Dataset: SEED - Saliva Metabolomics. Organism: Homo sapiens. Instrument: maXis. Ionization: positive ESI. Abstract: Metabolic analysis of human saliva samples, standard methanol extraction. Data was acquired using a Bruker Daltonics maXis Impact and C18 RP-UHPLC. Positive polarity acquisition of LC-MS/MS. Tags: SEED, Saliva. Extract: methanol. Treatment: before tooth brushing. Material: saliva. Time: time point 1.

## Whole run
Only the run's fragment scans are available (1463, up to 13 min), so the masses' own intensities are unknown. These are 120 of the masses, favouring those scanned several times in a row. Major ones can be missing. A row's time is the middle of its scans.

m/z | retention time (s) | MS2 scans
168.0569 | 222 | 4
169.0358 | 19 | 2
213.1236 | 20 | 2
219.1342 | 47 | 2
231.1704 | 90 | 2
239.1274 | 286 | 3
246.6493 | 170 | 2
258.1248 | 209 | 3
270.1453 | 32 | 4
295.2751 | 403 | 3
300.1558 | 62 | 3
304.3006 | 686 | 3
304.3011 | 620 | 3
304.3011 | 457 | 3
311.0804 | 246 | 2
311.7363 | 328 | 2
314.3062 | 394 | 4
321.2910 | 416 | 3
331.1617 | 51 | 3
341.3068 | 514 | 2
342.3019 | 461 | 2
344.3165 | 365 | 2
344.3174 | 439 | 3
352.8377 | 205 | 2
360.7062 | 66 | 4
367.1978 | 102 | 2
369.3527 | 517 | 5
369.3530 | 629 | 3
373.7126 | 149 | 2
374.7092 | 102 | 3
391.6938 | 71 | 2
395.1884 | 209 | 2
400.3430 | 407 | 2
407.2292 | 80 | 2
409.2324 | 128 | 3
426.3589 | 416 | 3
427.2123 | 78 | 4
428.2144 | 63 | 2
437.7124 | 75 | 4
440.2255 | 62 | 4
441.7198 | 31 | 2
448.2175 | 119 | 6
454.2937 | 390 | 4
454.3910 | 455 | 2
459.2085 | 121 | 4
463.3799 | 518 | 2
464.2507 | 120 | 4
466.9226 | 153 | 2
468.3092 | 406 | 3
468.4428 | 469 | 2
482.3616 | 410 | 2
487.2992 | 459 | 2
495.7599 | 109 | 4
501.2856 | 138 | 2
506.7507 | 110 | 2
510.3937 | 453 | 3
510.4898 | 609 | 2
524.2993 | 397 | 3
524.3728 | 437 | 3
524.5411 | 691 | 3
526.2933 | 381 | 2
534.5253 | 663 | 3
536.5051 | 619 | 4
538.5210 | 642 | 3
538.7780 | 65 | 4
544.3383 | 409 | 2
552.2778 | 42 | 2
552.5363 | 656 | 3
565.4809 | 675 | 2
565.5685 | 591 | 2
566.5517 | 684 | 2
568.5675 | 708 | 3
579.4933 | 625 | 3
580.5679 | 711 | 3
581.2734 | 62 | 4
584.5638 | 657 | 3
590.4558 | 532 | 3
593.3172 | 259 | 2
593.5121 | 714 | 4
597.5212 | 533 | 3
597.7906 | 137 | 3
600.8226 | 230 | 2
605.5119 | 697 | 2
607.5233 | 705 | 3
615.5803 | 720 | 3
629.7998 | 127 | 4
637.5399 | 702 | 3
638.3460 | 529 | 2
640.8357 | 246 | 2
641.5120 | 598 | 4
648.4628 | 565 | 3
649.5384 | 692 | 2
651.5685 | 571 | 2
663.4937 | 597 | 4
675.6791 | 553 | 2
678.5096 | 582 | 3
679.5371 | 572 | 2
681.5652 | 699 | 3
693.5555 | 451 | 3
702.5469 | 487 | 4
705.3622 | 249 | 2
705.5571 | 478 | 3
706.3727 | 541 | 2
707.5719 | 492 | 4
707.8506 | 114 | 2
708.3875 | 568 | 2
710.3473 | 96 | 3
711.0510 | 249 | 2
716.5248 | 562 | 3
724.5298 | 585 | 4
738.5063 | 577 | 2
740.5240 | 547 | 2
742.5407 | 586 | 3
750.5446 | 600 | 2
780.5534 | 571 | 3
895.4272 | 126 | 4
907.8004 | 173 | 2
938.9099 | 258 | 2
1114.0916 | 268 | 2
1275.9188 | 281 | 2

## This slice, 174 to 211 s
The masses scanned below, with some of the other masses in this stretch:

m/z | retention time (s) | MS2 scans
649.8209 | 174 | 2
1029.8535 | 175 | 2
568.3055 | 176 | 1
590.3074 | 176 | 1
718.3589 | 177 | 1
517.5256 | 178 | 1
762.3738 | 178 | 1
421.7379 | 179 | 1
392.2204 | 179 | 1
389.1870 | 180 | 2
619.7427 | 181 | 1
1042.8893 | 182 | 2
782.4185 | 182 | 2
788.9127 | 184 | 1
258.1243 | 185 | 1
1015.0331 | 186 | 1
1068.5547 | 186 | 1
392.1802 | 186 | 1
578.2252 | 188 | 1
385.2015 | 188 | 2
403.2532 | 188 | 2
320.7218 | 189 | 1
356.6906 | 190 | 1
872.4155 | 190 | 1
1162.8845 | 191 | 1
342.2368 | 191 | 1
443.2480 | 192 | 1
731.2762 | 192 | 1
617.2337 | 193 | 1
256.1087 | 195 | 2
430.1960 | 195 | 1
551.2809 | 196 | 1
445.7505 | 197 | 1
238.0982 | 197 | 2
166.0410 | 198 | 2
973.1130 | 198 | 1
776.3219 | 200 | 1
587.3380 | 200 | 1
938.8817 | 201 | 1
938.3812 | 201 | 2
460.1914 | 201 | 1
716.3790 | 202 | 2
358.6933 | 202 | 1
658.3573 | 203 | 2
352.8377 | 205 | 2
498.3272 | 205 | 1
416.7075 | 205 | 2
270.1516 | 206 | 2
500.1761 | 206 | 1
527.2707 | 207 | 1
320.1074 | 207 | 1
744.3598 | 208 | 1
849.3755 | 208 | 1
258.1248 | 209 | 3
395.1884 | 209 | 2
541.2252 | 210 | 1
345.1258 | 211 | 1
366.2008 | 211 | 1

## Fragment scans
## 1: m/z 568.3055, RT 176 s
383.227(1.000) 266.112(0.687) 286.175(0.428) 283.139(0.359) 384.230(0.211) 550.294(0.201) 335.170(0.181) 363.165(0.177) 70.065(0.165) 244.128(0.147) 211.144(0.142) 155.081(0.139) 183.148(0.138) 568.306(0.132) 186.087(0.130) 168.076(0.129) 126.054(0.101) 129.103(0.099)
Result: Level 4: C29H38FN7O4 | [M+H]+.
Assigned peaks: 70.065: C4H8N+; 126.054: C6H8NO2+; 129.103: C6H13N2O+; 155.081: C7H11N2O2+; 186.087: C7H12N3O3+; 211.144: C11H19N2O2+; 283.139: C10H17N7O3+•; 550.294: C29H37FN7O3+ loss of H2O; 568.306: C29H39FN7O4+ (precursor)

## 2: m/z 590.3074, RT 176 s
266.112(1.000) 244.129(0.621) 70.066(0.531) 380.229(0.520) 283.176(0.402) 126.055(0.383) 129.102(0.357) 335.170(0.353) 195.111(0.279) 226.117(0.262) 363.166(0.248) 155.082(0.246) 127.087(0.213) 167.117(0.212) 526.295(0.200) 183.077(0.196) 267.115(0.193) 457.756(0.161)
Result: Fragments with one fitting formula: 155.082 C7H11N2O2+, 127.087 C6H11N2O+, 126.055 C6H8NO2+, 70.066 C4H8N+. Formula: undetermined. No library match.

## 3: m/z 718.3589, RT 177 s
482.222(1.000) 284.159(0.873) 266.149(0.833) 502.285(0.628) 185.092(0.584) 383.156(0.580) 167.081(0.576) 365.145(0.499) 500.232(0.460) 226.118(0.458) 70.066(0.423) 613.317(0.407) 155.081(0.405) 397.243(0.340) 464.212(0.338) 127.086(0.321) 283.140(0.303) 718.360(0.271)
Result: Ion C30H52N7O13+, likely [M+H]+ of C30H51N7O13; structure open.
Assigned peaks: 70.066: C4H8N+; 127.086: C6H11N2O+; 155.081: C5H9N5O+•; 167.081: C8H11N2O2+; 226.118: C8H14N6O2+•; 365.145: C15H25O10+; 613.317: C24H47N5O13+•; 718.360: C30H52N7O13+ (precursor)

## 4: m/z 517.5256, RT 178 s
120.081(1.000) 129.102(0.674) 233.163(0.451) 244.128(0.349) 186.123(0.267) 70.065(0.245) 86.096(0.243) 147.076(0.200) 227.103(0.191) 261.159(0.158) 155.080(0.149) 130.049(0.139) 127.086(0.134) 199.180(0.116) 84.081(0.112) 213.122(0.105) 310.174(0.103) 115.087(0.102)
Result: Fragments with one fitting formula: 120.081 C8H10N+, 115.087 C5H11N2O+, 86.096 C5H12N+, 84.081 C5H10N+, 70.065 C4H8N+. Formula: undetermined. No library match.

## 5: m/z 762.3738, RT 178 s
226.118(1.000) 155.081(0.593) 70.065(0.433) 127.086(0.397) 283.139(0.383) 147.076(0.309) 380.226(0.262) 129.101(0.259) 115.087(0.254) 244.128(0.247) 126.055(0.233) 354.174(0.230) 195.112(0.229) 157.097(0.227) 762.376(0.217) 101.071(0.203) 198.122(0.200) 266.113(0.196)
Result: Fragments with one fitting formula: 115.087 C5H11N2O+, 101.071 C4H9N2O+, 70.065 C4H8N+. Formula: undetermined. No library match.

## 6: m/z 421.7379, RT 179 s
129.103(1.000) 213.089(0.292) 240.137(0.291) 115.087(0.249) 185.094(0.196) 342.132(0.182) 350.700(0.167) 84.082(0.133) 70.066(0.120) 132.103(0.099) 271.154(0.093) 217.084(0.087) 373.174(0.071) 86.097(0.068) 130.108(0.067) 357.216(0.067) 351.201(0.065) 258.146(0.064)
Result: Fragments with one fitting formula: 129.103 C6H13N2O+, 115.087 C5H11N2O+, 86.097 C5H12N+. Formula: undetermined. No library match.

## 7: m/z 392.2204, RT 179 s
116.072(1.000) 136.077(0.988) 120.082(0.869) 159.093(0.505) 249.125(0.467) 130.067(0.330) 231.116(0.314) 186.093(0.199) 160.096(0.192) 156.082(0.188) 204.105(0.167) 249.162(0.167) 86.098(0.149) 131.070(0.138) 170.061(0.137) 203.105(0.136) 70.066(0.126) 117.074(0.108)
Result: Fragments with one fitting formula: 156.082 C11H10N+, 120.082 C8H10N+, 70.066 C4H8N+. Formula: undetermined. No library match.

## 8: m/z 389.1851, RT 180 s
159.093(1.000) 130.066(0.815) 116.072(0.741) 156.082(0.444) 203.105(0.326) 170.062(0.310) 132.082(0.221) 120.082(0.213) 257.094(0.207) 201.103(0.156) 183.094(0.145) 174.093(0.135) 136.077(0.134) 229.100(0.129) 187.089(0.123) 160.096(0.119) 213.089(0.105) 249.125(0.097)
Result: Best ion formula, uncertain: C19H25N4O5+. This scan alone may not settle the call.
Possible structures for C19H24N4O5 [M+H]+ (probability): NC(Cc1c[nH]c2ccccc12)C(=O)NC(CO)C(=O)N1CCCC1C(=O)O 0.48; other 0.52
Assigned peaks: 116.072: C5H10NO2+; 130.066: C9H8N+; 132.082: C9H10N+; 136.077: C8H10NO+; 156.082: C11H10N+; 159.093: C10H11N2+; 174.093: C11H12NO+; 201.103: C12H13N2O+ loss of C7H12N2O4; 249.125: C13H17N2O3+ loss of C6H8N2O2; 257.094: C17H11N3+•

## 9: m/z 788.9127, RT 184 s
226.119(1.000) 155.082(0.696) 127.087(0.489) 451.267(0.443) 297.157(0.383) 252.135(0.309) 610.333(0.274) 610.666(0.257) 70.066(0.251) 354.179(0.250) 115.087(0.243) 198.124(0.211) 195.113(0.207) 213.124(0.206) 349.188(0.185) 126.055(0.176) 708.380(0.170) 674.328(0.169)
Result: Fragments with one fitting formula: 155.082 C7H11N2O2+, 127.087 C6H11N2O+, 126.055 C6H8NO2+, 115.087 C5H11N2O+, 70.066 C4H8N+. Formula: undetermined. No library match.

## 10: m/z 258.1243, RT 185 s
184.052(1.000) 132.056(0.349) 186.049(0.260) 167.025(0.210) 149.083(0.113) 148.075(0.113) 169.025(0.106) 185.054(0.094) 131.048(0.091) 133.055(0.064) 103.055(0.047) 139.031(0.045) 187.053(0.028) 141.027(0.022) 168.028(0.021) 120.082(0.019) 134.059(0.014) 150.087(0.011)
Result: Fragments with one fitting formula: 149.083 C7H9N4+. Ranked ion formulas (unconfirmed): C14H16N3O2+ 0.25. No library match.

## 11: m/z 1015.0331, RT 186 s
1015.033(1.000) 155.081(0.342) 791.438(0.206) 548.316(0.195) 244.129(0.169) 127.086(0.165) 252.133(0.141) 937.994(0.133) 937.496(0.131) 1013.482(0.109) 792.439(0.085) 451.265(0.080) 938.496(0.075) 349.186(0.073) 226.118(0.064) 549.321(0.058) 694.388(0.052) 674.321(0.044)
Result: Formula: undetermined. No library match.

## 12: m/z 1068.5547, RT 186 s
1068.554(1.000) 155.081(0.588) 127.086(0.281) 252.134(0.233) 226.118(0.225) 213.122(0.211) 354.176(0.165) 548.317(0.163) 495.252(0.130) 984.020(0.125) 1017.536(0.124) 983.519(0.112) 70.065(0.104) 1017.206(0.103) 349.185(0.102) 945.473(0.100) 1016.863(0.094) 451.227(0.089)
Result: Fragments with one fitting formula: 70.065 C4H8N+. Formula: undetermined. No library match.

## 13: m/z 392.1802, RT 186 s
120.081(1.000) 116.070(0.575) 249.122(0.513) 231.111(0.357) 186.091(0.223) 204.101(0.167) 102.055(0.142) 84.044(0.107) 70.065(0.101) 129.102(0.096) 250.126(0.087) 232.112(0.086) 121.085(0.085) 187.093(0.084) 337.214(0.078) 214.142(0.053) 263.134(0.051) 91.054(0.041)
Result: Likely Glu-Phe-Pro, NC(CCC(=O)O)C(=O)NC(Cc1ccccc1)C(=O)N1CCCC1C(=O)O or a close isomer (C19H25N3O6, [M+H]+). Class: Carboxylic acids and derivatives.
Assigned peaks: 70.065: C4H8N+; 91.054: C7H7+; 102.055: C4H8NO2+; 116.070: C5H10NO2+; 120.081: C8H10N+; 129.102: C6H13N2O+; 186.091: C12H12NO+; 232.112: C17H14N+

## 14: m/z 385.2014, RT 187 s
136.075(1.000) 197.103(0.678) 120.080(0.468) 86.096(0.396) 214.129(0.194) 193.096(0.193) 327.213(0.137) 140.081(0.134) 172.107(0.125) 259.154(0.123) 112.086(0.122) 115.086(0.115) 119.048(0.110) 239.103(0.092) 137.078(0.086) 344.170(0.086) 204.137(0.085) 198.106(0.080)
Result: Fragments with one fitting formula: 115.086 C5H11N2O+, 86.096 C5H12N+. Formula: undetermined. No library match.

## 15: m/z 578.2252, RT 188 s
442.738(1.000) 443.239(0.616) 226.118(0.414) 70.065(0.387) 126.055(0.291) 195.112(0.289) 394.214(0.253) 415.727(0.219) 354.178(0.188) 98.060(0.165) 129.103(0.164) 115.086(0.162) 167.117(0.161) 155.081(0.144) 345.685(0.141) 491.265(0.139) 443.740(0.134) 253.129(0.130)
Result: Fragments with one fitting formula: 129.103 C6H13N2O+, 70.065 C4H8N+. Formula: undetermined. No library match.

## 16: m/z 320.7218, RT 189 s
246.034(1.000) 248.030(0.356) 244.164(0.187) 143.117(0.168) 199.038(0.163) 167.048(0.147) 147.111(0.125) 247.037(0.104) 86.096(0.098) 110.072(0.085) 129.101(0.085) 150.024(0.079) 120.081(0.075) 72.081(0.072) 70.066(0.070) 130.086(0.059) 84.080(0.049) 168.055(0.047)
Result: Fragments with one fitting formula: 120.081 C8H10N+, 110.072 C5H8N3+, 86.096 C5H12N+, 72.081 C4H10N+, 70.066 C4H8N+. Formula: undetermined. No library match.

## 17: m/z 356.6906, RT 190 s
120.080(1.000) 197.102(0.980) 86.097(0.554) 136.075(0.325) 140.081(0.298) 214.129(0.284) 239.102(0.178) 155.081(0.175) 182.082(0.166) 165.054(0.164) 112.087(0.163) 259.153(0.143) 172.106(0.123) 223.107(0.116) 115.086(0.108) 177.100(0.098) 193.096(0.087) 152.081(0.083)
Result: Fragments with one fitting formula: 140.081 C6H10N3O+, 112.087 C5H10N3+, 86.097 C5H12N+. Formula: undetermined. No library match.

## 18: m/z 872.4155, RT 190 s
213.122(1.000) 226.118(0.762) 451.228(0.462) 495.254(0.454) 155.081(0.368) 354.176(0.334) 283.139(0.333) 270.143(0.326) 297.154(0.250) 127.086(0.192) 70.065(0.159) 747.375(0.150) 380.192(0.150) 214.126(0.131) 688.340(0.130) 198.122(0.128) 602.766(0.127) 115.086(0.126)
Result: Fragments with one fitting formula: 70.065 C4H8N+. Formula: undetermined. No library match.

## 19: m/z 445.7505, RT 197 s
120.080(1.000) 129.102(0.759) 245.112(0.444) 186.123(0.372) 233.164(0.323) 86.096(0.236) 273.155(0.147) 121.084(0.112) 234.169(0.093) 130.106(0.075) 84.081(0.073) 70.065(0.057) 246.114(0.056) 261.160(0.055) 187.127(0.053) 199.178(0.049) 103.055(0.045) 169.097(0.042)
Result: Fragments with one fitting formula: 86.096 C5H12N+, 84.081 C5H10N+, 70.065 C4H8N+. Formula: undetermined. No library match.

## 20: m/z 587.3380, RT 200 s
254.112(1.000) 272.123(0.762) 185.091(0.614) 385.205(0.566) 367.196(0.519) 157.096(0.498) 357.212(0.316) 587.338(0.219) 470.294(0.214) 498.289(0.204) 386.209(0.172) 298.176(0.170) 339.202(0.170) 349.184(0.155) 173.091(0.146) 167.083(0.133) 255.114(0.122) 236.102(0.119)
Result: Ion C26H47N6O9+, likely [M+H]+ of C26H46N6O9; structure open. Class: Polypeptides.
Assigned peaks: 167.083: C8H11N2O2+; 185.091: C6H11N5O2+•; 298.176: C14H24N3O4+; 349.184: C12H25N6O6+; 357.212: C15H33O9+; 385.205: C12H29N6O8+; 587.338: C26H47N6O9+ (precursor)

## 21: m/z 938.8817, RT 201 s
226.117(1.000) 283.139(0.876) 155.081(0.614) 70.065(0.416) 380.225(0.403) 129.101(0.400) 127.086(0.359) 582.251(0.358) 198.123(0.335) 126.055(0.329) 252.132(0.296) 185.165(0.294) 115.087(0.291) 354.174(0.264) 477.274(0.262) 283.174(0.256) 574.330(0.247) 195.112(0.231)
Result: Fragments with one fitting formula: 115.087 C5H11N2O+, 70.065 C4H8N+. Formula: undetermined. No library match.

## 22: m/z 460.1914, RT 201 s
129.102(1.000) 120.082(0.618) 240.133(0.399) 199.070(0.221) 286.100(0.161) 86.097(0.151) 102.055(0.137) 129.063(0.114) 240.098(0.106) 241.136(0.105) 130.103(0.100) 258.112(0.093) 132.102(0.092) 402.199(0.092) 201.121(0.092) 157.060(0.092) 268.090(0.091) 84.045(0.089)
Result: Fragments with one fitting formula: 132.102 C6H14NO2+, 120.082 C8H10N+, 102.055 C4H8NO2+, 86.097 C5H12N+, 84.045 C4H6NO+. Formula: undetermined. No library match.

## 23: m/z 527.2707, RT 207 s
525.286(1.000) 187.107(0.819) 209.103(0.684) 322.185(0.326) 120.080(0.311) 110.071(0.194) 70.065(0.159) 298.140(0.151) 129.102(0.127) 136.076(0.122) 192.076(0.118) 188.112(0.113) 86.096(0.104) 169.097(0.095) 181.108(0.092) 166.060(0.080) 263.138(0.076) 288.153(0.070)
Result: Fragments with one fitting formula: 120.080 C8H10N+, 110.071 C5H8N3+, 86.096 C5H12N+, 70.065 C4H8N+. Formula: undetermined. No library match.

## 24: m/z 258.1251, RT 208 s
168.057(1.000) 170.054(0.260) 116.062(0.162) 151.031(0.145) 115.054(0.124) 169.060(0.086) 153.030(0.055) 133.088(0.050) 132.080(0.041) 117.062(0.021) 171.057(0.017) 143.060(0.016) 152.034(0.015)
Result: Ion C13H21ClNO2+, likely [M+H]+ of C13H20ClNO2; structure open. Class: Benzene and substituted derivatives.
Possible structures for C13H20ClNO2 [M+H]+ (probability): CC(NC(C)(C)CO)C(O)c1cccc(Cl)c1 0.39; other 0.61
Assigned peaks: 115.054: C9H7+; 116.062: C9H8+•; 132.080: C9H10N+; 168.057: C9H11ClN+ loss of C4H10O2

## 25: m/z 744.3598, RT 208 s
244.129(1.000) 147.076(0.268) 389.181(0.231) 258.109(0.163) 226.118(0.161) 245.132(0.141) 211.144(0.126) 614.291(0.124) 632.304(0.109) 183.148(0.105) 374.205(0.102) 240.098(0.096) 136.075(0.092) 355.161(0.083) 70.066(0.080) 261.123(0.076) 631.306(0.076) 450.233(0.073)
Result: C39H45F3N9O3+ fits the precursor's mass; [M+H]+ of C39H44F3N9O3. Structure not assigned.
Assigned peaks: 70.066: C4H8N+; 147.076: C5H11N2O3+; 258.109: C16H14F2N+

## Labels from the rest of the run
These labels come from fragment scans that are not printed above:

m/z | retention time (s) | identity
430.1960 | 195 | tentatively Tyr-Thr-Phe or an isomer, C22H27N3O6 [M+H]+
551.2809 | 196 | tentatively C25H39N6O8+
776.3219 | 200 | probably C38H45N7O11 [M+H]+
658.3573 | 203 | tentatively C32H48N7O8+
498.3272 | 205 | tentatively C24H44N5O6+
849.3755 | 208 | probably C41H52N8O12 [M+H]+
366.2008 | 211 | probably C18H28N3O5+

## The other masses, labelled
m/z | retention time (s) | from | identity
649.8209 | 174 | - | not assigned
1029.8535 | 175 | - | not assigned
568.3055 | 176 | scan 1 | probably C29H38FN7O4 [M+H]+
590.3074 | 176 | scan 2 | not assigned
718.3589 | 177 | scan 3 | probably C30H51N7O13 [M+H]+
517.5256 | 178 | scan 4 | not assigned
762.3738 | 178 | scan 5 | not assigned
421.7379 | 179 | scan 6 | not assigned
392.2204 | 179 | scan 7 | not assigned
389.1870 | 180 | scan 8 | tentatively C19H25N4O5+
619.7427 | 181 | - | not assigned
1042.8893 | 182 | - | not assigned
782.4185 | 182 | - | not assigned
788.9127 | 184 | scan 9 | not assigned
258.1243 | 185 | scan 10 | not assigned
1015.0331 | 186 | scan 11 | not assigned
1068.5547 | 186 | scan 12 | not assigned
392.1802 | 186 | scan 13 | likely Glu-Phe-Pro or an isomer, C19H25N3O6 [M+H]+
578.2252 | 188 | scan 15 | not assigned
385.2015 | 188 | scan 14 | not assigned
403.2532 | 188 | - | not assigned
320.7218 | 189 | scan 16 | not assigned
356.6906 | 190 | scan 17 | not assigned
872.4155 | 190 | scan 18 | not assigned
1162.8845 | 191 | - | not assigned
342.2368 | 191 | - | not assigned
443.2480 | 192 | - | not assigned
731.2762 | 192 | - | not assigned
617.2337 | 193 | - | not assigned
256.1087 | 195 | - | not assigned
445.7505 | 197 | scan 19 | not assigned
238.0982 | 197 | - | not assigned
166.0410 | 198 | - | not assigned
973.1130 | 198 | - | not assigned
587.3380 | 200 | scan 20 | probably C26H46N6O9 [M+H]+
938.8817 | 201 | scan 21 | not assigned
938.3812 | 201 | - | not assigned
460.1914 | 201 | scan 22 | not assigned
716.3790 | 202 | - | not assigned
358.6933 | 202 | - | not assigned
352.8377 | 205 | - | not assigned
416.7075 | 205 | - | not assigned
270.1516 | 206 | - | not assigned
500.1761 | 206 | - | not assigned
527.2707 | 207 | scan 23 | not assigned
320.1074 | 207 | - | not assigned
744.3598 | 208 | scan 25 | probably C39H44F3N9O3 [M+H]+
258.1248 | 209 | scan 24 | probably C13H20ClNO2 [M+H]+
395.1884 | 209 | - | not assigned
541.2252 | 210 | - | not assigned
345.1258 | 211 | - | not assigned